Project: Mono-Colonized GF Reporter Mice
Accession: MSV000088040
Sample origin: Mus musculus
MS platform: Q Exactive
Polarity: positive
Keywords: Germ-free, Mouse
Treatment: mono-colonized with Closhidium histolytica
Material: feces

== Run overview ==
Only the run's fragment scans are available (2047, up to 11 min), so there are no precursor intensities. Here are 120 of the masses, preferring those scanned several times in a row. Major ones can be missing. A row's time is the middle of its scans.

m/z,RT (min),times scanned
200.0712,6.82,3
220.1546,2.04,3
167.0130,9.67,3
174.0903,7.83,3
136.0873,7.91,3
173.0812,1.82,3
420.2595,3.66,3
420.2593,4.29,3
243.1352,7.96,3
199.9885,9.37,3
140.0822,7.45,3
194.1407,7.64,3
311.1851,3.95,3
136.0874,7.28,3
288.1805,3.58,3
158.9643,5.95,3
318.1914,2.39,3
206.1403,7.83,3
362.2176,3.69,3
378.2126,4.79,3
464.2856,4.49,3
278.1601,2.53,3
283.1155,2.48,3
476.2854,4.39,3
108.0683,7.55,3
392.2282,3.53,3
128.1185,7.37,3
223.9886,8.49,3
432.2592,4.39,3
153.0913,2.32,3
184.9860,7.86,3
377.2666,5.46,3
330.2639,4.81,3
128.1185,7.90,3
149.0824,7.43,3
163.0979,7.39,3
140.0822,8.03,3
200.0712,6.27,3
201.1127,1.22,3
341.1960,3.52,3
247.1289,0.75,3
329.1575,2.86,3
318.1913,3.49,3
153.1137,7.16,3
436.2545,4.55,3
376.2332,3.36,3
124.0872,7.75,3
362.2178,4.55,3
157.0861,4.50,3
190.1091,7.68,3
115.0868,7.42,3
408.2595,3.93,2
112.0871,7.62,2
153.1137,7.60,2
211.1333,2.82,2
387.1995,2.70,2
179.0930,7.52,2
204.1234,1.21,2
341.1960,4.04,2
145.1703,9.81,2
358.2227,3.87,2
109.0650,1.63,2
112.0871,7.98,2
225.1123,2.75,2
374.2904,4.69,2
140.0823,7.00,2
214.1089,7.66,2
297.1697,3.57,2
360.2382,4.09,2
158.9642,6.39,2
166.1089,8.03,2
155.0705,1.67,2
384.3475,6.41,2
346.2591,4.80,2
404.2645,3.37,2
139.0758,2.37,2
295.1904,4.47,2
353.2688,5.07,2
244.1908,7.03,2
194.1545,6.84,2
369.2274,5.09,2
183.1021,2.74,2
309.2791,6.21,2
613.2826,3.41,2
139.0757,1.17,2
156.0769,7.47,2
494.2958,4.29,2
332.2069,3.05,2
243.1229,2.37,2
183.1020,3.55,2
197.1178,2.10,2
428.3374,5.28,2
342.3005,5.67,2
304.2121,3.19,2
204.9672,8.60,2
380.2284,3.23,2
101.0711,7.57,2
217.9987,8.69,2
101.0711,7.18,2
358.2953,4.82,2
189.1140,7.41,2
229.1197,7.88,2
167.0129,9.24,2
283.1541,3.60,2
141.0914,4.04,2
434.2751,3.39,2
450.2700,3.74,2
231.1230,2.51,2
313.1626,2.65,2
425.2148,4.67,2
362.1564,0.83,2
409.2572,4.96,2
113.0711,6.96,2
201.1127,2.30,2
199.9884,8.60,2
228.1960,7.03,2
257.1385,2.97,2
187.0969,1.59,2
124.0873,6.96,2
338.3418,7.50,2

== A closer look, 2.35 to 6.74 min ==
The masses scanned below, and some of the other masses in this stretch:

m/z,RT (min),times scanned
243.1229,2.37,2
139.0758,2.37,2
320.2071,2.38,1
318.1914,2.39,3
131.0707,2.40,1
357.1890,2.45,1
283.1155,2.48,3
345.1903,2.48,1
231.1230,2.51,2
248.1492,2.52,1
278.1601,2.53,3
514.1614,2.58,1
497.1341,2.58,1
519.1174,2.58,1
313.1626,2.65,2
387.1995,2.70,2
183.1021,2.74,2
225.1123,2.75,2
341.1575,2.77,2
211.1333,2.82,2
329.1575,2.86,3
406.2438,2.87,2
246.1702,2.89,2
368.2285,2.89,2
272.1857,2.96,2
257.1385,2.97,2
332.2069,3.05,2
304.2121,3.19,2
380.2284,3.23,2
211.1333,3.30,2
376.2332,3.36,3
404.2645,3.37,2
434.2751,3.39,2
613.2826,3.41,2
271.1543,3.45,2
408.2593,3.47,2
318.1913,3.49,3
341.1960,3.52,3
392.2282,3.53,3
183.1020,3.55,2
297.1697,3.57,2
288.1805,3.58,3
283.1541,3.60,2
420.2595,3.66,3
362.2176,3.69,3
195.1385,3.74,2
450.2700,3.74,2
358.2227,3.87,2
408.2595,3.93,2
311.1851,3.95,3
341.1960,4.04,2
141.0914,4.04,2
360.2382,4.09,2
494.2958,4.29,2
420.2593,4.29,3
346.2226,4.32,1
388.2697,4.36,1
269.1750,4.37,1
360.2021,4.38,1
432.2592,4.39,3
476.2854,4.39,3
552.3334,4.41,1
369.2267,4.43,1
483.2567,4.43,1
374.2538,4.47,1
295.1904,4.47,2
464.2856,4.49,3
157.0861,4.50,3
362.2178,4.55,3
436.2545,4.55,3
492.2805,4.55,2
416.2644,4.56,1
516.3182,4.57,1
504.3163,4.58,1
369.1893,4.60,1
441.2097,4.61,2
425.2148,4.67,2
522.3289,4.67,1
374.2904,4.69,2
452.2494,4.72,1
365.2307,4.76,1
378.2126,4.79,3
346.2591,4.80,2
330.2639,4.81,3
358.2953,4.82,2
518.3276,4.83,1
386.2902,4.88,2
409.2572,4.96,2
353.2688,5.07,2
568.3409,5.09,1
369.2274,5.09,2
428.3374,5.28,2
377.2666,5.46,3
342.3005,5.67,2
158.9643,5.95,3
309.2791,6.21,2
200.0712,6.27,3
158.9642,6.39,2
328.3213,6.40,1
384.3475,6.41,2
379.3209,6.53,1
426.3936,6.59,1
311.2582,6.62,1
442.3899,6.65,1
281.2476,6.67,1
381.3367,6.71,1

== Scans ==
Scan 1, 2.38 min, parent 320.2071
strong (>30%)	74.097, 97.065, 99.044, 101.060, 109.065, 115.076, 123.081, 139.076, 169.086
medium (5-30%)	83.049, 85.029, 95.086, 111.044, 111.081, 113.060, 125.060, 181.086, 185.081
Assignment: Tentative composition C15H30NO6+. This ion alone may not settle the call.

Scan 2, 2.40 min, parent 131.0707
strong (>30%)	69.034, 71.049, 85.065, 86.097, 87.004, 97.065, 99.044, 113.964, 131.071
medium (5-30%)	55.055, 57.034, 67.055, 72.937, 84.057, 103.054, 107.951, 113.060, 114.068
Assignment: Precursor loses H2O to 113.060, CH4O to 99.044, CH2O2 to 85.065, C2H4O2 to 71.049. Small ions: 99.044 C5H7O2+, 97.065 C6H9O+, 85.065 C5H9O+, 71.049 C4H7O+, 69.034 C4H5O+.

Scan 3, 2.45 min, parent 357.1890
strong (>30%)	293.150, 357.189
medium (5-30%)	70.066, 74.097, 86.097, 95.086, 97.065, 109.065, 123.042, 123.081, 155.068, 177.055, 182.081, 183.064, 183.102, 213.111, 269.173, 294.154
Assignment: Small ions: 97.065 C6H9O+, 95.086 C7H11+, 86.097 C5H12N+, 74.097 C4H12N+, 70.066 C4H8N+.

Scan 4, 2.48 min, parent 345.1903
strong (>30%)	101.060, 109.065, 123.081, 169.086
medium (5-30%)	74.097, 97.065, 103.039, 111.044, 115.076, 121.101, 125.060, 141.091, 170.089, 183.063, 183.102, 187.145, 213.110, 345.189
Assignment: Small ions: 125.060 C7H9O2+, 109.065 C7H9O+, 103.039 C4H7O3+, 101.060 C5H9O2+, 74.097 C4H12N+.

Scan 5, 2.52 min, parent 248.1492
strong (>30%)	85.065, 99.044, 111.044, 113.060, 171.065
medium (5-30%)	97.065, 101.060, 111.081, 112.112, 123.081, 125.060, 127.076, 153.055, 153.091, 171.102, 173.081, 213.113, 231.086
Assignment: C11H22NO5+; most likely C11H18O5 as [M+NH4]+. No structure assigned. A better scan would help confirm this.

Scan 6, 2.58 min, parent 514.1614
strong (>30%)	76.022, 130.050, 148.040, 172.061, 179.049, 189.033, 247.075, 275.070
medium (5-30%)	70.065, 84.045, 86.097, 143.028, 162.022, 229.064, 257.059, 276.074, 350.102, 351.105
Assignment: Tentative composition C20H28N5O9S+. This ion alone may not settle the call.

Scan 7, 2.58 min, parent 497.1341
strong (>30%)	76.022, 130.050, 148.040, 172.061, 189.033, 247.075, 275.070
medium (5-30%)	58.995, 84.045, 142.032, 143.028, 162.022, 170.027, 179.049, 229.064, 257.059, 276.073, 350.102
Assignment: C20H25N4O9S+; most likely C20H24N4O9S as [M+H]+. No structure assigned. Class: Carboxylic acids and derivatives.

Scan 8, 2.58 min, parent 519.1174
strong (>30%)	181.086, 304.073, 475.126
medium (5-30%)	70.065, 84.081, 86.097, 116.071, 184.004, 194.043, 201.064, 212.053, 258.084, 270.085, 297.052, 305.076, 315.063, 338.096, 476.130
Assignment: Appears at about the same time as scan 7, and together they fit one molecule, C20H24N4O9S, as [M+H]+ there and [M+Na]+ here. So this ion is probably C20H24N4NaO9S+.

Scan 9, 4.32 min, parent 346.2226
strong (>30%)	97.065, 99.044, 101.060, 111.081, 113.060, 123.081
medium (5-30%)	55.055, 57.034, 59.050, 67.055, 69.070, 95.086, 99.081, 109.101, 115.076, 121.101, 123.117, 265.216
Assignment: Assigned product ions: 113.060 C6H9O2+, 99.044 C5H7O2+, 97.065 C6H9O+. C17H32NO6+; most likely C17H28O6 as [M+NH4]+. No structure assigned.

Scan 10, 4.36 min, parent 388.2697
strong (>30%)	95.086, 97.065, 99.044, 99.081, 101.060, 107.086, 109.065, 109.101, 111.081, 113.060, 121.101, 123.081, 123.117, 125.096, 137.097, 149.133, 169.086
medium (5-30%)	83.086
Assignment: Peaks explained: 113.060 C6H9O2+, 99.044 C5H7O2+, 97.065 C6H9O+. C20H38NO6+; most likely C20H34O6 as [M+NH4]+. No structure assigned.

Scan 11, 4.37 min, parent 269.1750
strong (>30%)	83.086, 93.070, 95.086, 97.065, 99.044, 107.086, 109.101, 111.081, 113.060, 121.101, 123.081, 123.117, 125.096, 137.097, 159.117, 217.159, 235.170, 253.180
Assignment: Fragment formulas: 113.060 C6H9O2+, 111.081 C7H11O+, 109.101 C8H13+. The ion is C15H25O4+.

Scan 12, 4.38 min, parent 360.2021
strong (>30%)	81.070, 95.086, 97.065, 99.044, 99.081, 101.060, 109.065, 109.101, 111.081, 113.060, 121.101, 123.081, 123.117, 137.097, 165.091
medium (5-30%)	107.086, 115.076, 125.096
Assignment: Fragments: 165.091 C10H13O2+, 113.060 C6H9O2+, 109.101 C8H13+, 99.044 C5H7O2+, 97.065 C6H9O+, 95.086 C7H11+. C17H30NO7+; most likely C17H26O7 as [M+NH4]+. No structure assigned.

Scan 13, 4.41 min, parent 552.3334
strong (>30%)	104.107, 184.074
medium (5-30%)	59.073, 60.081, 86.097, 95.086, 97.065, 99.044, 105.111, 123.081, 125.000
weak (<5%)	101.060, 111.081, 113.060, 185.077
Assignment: Fragments: 184.074 C5H15NO4P+, 125.000 C2H6O4P+, 104.107 C5H14NO+, 99.044 C5H7O2+, 97.065 C6H9O+, 86.097 C5H12N+. Tentatively the lipid PC 18:1;O (C26H50NO9P, [M+H]+).

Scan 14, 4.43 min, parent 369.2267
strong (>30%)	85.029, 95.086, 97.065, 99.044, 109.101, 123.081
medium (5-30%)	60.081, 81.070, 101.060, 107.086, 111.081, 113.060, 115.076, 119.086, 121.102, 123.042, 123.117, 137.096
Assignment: Small ions: 109.101 C8H13+, 99.044 C5H7O2+, 97.065 C6H9O+, 95.086 C7H11+, 85.029 C4H5O2+.

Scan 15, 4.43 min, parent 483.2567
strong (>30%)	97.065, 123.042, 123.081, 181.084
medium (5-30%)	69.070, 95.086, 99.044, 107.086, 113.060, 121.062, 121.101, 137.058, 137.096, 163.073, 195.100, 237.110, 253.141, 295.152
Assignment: Assigned product ions: 181.084 C8H14NaO3+, 137.058 C6H10NaO2+, 123.042 C5H8NaO2+, 97.065 C6H9O+. Tentative composition C23H40NaO9+.

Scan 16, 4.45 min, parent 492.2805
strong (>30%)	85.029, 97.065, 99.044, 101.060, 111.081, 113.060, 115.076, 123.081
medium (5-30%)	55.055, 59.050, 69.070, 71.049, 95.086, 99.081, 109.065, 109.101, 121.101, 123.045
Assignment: Formula candidates: C23H42NO10+ 0.86; C27H42NO5S+ 0.11. Assuming C23H42NO10+: assigned product ions: 99.044 C5H7O2+, 97.065 C6H9O+.

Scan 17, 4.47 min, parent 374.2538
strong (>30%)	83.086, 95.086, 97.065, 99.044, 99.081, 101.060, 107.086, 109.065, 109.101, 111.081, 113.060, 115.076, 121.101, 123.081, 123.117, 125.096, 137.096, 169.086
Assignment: Peaks explained: 113.060 C6H9O2+, 111.081 C7H11O+, 97.065 C6H9O+. C19H36NO6+; most likely C19H32O6 as [M+NH4]+. No structure assigned.

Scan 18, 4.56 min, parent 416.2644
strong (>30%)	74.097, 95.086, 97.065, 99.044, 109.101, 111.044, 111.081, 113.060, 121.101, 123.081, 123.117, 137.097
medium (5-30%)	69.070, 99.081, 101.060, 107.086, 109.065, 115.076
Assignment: Fragment formulas: 99.044 C5H7O2+, 97.065 C6H9O+. Tentative composition C21H38NO7+.

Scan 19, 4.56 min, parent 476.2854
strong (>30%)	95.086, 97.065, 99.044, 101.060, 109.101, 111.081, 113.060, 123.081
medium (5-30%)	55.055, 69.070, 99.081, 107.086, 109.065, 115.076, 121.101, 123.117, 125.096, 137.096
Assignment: Fragment formulas: 99.044 C5H7O2+, 97.065 C6H9O+. Tentative composition C23H42NO9+.

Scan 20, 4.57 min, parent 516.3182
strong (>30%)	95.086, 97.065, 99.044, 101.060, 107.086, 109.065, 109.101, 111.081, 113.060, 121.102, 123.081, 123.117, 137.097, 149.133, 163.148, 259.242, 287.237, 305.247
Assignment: Formula candidates: C26H46NO9+ 0.66; C27H50NO4S2+ 0.12. Assuming C26H46NO9+: assigned ions: 259.242 C19H31+, 97.065 C6H9O+.

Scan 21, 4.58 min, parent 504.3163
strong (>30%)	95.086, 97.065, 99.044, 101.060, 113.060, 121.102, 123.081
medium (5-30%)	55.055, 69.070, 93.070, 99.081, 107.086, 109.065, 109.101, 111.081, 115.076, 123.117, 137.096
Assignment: Assigned product ions: 113.060 C6H9O2+, 111.081 C7H11O+, 101.060 C5H9O2+, 99.044 C5H7O2+, 97.065 C6H9O+, 95.086 C7H11+. C25H46NO9+; most likely C25H42O9 as [M+NH4]+. No structure assigned.

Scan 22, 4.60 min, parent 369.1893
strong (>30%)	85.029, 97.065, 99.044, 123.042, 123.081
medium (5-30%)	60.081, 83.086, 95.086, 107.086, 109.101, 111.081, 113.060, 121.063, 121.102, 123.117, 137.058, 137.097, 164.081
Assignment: Tentative composition C17H30NaO7+. This ion alone may not settle the call.

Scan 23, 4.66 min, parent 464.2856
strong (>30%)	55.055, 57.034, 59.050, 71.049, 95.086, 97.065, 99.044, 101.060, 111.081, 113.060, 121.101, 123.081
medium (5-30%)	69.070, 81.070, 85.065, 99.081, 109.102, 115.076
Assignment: Peaks explained: 113.060 C6H9O2+, 99.044 C5H7O2+, 97.065 C6H9O+. C22H42NO9+; most likely C22H38O9 as [M+NH4]+. No structure assigned.

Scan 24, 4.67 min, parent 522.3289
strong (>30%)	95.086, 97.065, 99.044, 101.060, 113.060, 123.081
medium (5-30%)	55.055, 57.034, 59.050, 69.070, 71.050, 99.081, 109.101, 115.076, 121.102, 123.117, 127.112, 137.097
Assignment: Tentative composition C25H48NO10+. This ion alone may not settle the call.

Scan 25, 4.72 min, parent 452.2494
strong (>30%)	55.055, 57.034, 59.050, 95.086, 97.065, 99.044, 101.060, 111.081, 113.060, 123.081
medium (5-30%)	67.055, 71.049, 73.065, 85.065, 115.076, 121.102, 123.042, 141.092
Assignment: Formula candidates: C20H38NO10+ 0.86. Assuming C20H38NO10+: fragment formulas: 99.044 C5H7O2+, 97.065 C6H9O+.

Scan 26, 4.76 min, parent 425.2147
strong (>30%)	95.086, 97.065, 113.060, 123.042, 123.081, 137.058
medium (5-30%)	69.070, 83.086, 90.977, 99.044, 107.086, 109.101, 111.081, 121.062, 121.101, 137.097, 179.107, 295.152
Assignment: Tentative composition C20H34NaO8+.

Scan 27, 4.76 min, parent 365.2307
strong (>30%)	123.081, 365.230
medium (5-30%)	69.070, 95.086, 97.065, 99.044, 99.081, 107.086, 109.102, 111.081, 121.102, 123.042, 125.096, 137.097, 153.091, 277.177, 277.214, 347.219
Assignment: Peaks explained: 347.219 C19H32NaO4+, 97.065 C6H9O+. Tentative composition C19H34NaO5+.
Ranked candidates for C19H34O5 [M+Na]+: CCC1OC(=O)CC(O)C(C)C(O)C(C)CCC(=O)C(C)CC1C (12%) | CC1CCCOC(=O)CC(O)C(C)C(=O)C(C)C(O)C(C)CCC1 (3%) | CC1CCCC(O)CCCOC(=O)CC(O)C(C)(C)C(=O)C(C)C1 (3%) | something else (82%)

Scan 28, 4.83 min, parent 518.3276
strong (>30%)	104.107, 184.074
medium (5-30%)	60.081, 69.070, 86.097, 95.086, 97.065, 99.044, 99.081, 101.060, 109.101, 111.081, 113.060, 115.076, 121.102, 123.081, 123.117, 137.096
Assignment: Fragments: 184.074 C5H15NO4P+, 113.060 C6H9O2+, 104.107 C5H14NO+, 99.044 C5H7O2+, 97.065 C6H9O+, 86.097 C5H12N+. Fragments are those of a lysophosphatidylcholine. Mass fits LPC 18:3, C26H48NO7P, as [M+H]+.

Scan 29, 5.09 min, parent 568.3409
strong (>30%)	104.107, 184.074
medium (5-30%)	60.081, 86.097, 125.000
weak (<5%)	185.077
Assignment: Assigned ions: 184.074 C5H15NO4P+, 104.107 C5H14NO+, 86.097 C5H12N+. LPC 22:6, C30H50NO7P, [M+H]+; lysophosphatidylcholine by its class-specific fragments.

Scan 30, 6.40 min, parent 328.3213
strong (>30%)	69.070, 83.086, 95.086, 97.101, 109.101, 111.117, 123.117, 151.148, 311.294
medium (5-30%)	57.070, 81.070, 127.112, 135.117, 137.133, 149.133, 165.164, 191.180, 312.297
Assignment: Fragments: 151.148 C11H19+, 109.101 C8H13+, 95.086 C7H11+, 69.070 C5H9+. C20H42NO2+; most likely C20H38O2 as [M+NH4]+. No structure assigned.

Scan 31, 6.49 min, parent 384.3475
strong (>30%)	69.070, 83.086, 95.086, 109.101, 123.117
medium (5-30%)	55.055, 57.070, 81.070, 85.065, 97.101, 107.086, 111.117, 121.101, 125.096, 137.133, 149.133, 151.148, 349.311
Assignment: Assigned product ions: 109.101 C8H13+, 95.086 C7H11+. C23H46NO3+; most likely C23H42O3 as [M+NH4]+. No structure assigned.

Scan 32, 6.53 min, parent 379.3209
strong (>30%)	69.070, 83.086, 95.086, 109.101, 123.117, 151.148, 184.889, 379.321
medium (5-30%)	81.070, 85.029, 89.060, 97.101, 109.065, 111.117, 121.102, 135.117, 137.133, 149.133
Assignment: Fragment formulas: 109.101 C8H13+, 69.070 C5H9+. The ion is C24H43O3+.

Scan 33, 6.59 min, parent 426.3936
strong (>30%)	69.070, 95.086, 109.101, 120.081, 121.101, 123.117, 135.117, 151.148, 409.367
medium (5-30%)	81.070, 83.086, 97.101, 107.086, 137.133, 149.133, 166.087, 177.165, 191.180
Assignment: Fragments: 123.117 C9H15+, 109.101 C8H13+, 95.086 C7H11+. The ion is C26H52NO3+.

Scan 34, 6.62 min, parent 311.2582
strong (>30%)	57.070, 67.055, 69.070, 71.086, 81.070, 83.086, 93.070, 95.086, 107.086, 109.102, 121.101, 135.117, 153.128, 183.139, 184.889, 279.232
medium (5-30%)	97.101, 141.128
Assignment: Assigned product ions: 279.232 C18H31O2+, 153.128 C10H17O+, 109.102 C8H13+, 95.086 C7H11+, 81.070 C6H9+, 69.070 C5H9+. The ion is C19H35O3+.

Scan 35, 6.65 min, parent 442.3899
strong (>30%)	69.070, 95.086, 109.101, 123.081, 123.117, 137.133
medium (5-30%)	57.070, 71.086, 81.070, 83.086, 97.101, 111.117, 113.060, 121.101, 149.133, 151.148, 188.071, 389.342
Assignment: The ion is C26H52NO4+.

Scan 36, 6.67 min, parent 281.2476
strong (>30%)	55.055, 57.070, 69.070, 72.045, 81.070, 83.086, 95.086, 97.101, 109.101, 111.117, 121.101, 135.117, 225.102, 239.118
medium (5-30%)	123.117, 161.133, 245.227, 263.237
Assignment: Peaks explained: 97.101 C7H13+, 83.086 C6H11+, 69.070 C5H9+. The ion is C18H33O2+. Class: Fatty Acyls.

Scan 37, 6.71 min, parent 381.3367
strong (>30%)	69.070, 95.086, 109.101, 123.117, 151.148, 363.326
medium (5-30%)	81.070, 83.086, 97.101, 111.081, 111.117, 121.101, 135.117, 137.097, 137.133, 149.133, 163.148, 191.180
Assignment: Fragments: 363.326 C24H43O2+, 151.148 C11H19+, 123.117 C9H15+, 109.101 C8H13+, 95.086 C7H11+, 69.070 C5H9+. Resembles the [M+H]+ spectrum of FA 22:1 (m/z 339.3258); the precursor differs by +C2H2O. (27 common, 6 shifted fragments) That gives C24H44O3 ([M+H]+). Treat the relationship as a lead only.

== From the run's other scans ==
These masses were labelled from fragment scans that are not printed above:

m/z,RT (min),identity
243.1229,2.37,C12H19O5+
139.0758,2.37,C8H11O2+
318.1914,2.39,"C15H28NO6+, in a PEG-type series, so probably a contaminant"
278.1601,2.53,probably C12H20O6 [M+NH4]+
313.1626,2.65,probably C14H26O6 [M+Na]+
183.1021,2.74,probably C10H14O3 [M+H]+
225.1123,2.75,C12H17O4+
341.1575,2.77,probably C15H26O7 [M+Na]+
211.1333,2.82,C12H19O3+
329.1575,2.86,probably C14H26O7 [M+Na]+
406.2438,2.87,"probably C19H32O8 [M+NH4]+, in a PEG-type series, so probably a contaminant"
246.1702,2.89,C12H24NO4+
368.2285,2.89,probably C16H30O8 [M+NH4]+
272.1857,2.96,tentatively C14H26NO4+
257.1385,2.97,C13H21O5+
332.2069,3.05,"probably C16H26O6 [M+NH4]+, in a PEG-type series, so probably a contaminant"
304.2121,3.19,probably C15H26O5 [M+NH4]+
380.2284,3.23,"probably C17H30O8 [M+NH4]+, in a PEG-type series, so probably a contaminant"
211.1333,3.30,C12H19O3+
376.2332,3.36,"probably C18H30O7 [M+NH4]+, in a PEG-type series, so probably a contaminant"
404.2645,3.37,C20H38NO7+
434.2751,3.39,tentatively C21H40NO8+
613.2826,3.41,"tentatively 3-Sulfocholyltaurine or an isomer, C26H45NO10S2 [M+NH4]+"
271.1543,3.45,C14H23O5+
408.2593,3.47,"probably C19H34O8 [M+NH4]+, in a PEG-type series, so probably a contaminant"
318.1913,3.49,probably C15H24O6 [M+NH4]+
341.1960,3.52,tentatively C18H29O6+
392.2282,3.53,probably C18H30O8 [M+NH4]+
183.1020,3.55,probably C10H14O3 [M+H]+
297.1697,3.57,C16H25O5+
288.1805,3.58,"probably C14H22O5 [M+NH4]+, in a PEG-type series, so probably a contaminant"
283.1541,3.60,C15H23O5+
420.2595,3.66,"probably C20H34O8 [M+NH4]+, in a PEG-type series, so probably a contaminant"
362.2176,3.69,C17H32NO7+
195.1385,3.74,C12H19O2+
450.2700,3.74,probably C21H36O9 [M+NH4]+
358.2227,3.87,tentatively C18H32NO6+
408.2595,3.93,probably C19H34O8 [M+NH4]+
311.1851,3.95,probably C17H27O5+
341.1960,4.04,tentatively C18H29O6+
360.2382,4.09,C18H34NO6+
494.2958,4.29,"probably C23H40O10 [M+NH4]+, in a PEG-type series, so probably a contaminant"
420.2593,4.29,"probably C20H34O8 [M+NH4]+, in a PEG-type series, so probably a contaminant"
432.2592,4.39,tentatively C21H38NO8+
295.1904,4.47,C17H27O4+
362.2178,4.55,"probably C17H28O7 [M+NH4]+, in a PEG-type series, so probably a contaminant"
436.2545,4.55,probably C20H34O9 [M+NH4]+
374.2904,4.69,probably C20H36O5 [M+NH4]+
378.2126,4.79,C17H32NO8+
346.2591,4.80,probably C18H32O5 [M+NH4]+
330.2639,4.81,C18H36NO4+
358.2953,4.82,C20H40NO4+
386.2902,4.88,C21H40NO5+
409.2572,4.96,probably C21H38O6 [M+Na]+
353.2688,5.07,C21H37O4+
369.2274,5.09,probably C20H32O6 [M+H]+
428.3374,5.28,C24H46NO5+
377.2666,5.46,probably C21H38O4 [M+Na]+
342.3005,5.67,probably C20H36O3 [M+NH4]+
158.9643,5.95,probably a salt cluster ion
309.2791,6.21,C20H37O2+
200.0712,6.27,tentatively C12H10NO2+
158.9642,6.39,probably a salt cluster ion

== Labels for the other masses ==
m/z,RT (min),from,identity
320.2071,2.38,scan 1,"tentatively C15H30NO6+, in a PEG-type series, so probably a contaminant"
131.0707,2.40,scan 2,unassigned
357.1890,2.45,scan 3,unassigned
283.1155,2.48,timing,probably [M+Na]+ of the molecule that gives 278.1601 (C12H20O6)
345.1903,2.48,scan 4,unassigned
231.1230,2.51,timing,"probably [M+H]+ of the molecule that gives 248.1492 (C11H18O5), in a PEG-type series, so probably a contaminant"
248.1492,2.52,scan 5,"probably C11H18O5 [M+NH4]+, in a PEG-type series, so probably a contaminant"
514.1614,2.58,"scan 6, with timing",probably [M+NH4]+ of the molecule that gives 497.1341 (C20H24N4O9S)
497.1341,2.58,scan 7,probably C20H24N4O9S [M+H]+
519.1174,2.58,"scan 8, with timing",probably [M+Na]+ of the molecule that gives 497.1341 (C20H24N4O9S)
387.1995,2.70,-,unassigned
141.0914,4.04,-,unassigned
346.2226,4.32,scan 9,probably C17H28O6 [M+NH4]+
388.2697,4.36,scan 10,probably C20H34O6 [M+NH4]+
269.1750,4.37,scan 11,C15H25O4+
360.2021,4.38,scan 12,probably C17H26O7 [M+NH4]+
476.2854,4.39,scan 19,tentatively C23H42NO9+
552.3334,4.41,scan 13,"tentatively PC 18:1;O, C26H50NO9P [M+H]+"
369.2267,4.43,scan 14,unassigned
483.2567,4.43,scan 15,tentatively C23H40NaO9+
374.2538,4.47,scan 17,probably C19H32O6 [M+NH4]+
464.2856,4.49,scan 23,"probably C22H38O9 [M+NH4]+, in a PEG-type series, so probably a contaminant"
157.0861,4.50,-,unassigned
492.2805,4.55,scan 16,unassigned
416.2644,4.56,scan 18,tentatively C21H38NO7+
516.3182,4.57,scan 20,unassigned
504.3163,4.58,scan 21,probably C25H42O9 [M+NH4]+
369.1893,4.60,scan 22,tentatively C17H30NaO7+
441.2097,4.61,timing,probably [M+Na]+ of the molecule that gives 436.2545 (C20H34O9)
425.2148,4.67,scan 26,tentatively C20H34NaO8+
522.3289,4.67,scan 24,tentatively C25H48NO10+
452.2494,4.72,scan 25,unassigned
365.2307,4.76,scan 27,tentatively C19H34NaO5+
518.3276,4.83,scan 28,"LPC 18:3, C26H48NO7P [M+H]+"
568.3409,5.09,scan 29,"LPC 22:6, C30H50NO7P [M+H]+"
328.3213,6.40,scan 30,probably C20H38O2 [M+NH4]+
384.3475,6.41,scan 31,probably C23H42O3 [M+NH4]+
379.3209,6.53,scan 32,C24H43O3+
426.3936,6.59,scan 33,C26H52NO3+
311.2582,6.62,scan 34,C19H35O3+
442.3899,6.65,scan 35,C26H52NO4+
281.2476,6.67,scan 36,C18H33O2+
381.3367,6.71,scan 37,probably C24H44O3 [M+H]+

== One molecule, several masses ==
- At 2.52 min, 2 masses probably come from one molecule, C11H18O5, in a PEG-type series, so probably a contaminant: 248.1492 [M+NH4]+ and 231.1230 [M+H]+.
- At 2.53 min, 2 masses probably come from one molecule, C12H20O6: 278.1601 [M+NH4]+ and 283.1155 [M+Na]+.
- At 2.58 min, 3 masses probably come from one molecule, C20H24N4O9S: 497.1341 [M+H]+, 519.1174 [M+Na]+ and 514.1614 [M+NH4]+.
- At 4.55 min, 2 masses probably come from one molecule, C20H34O9: 436.2545 [M+NH4]+ and 441.2097 [M+Na]+.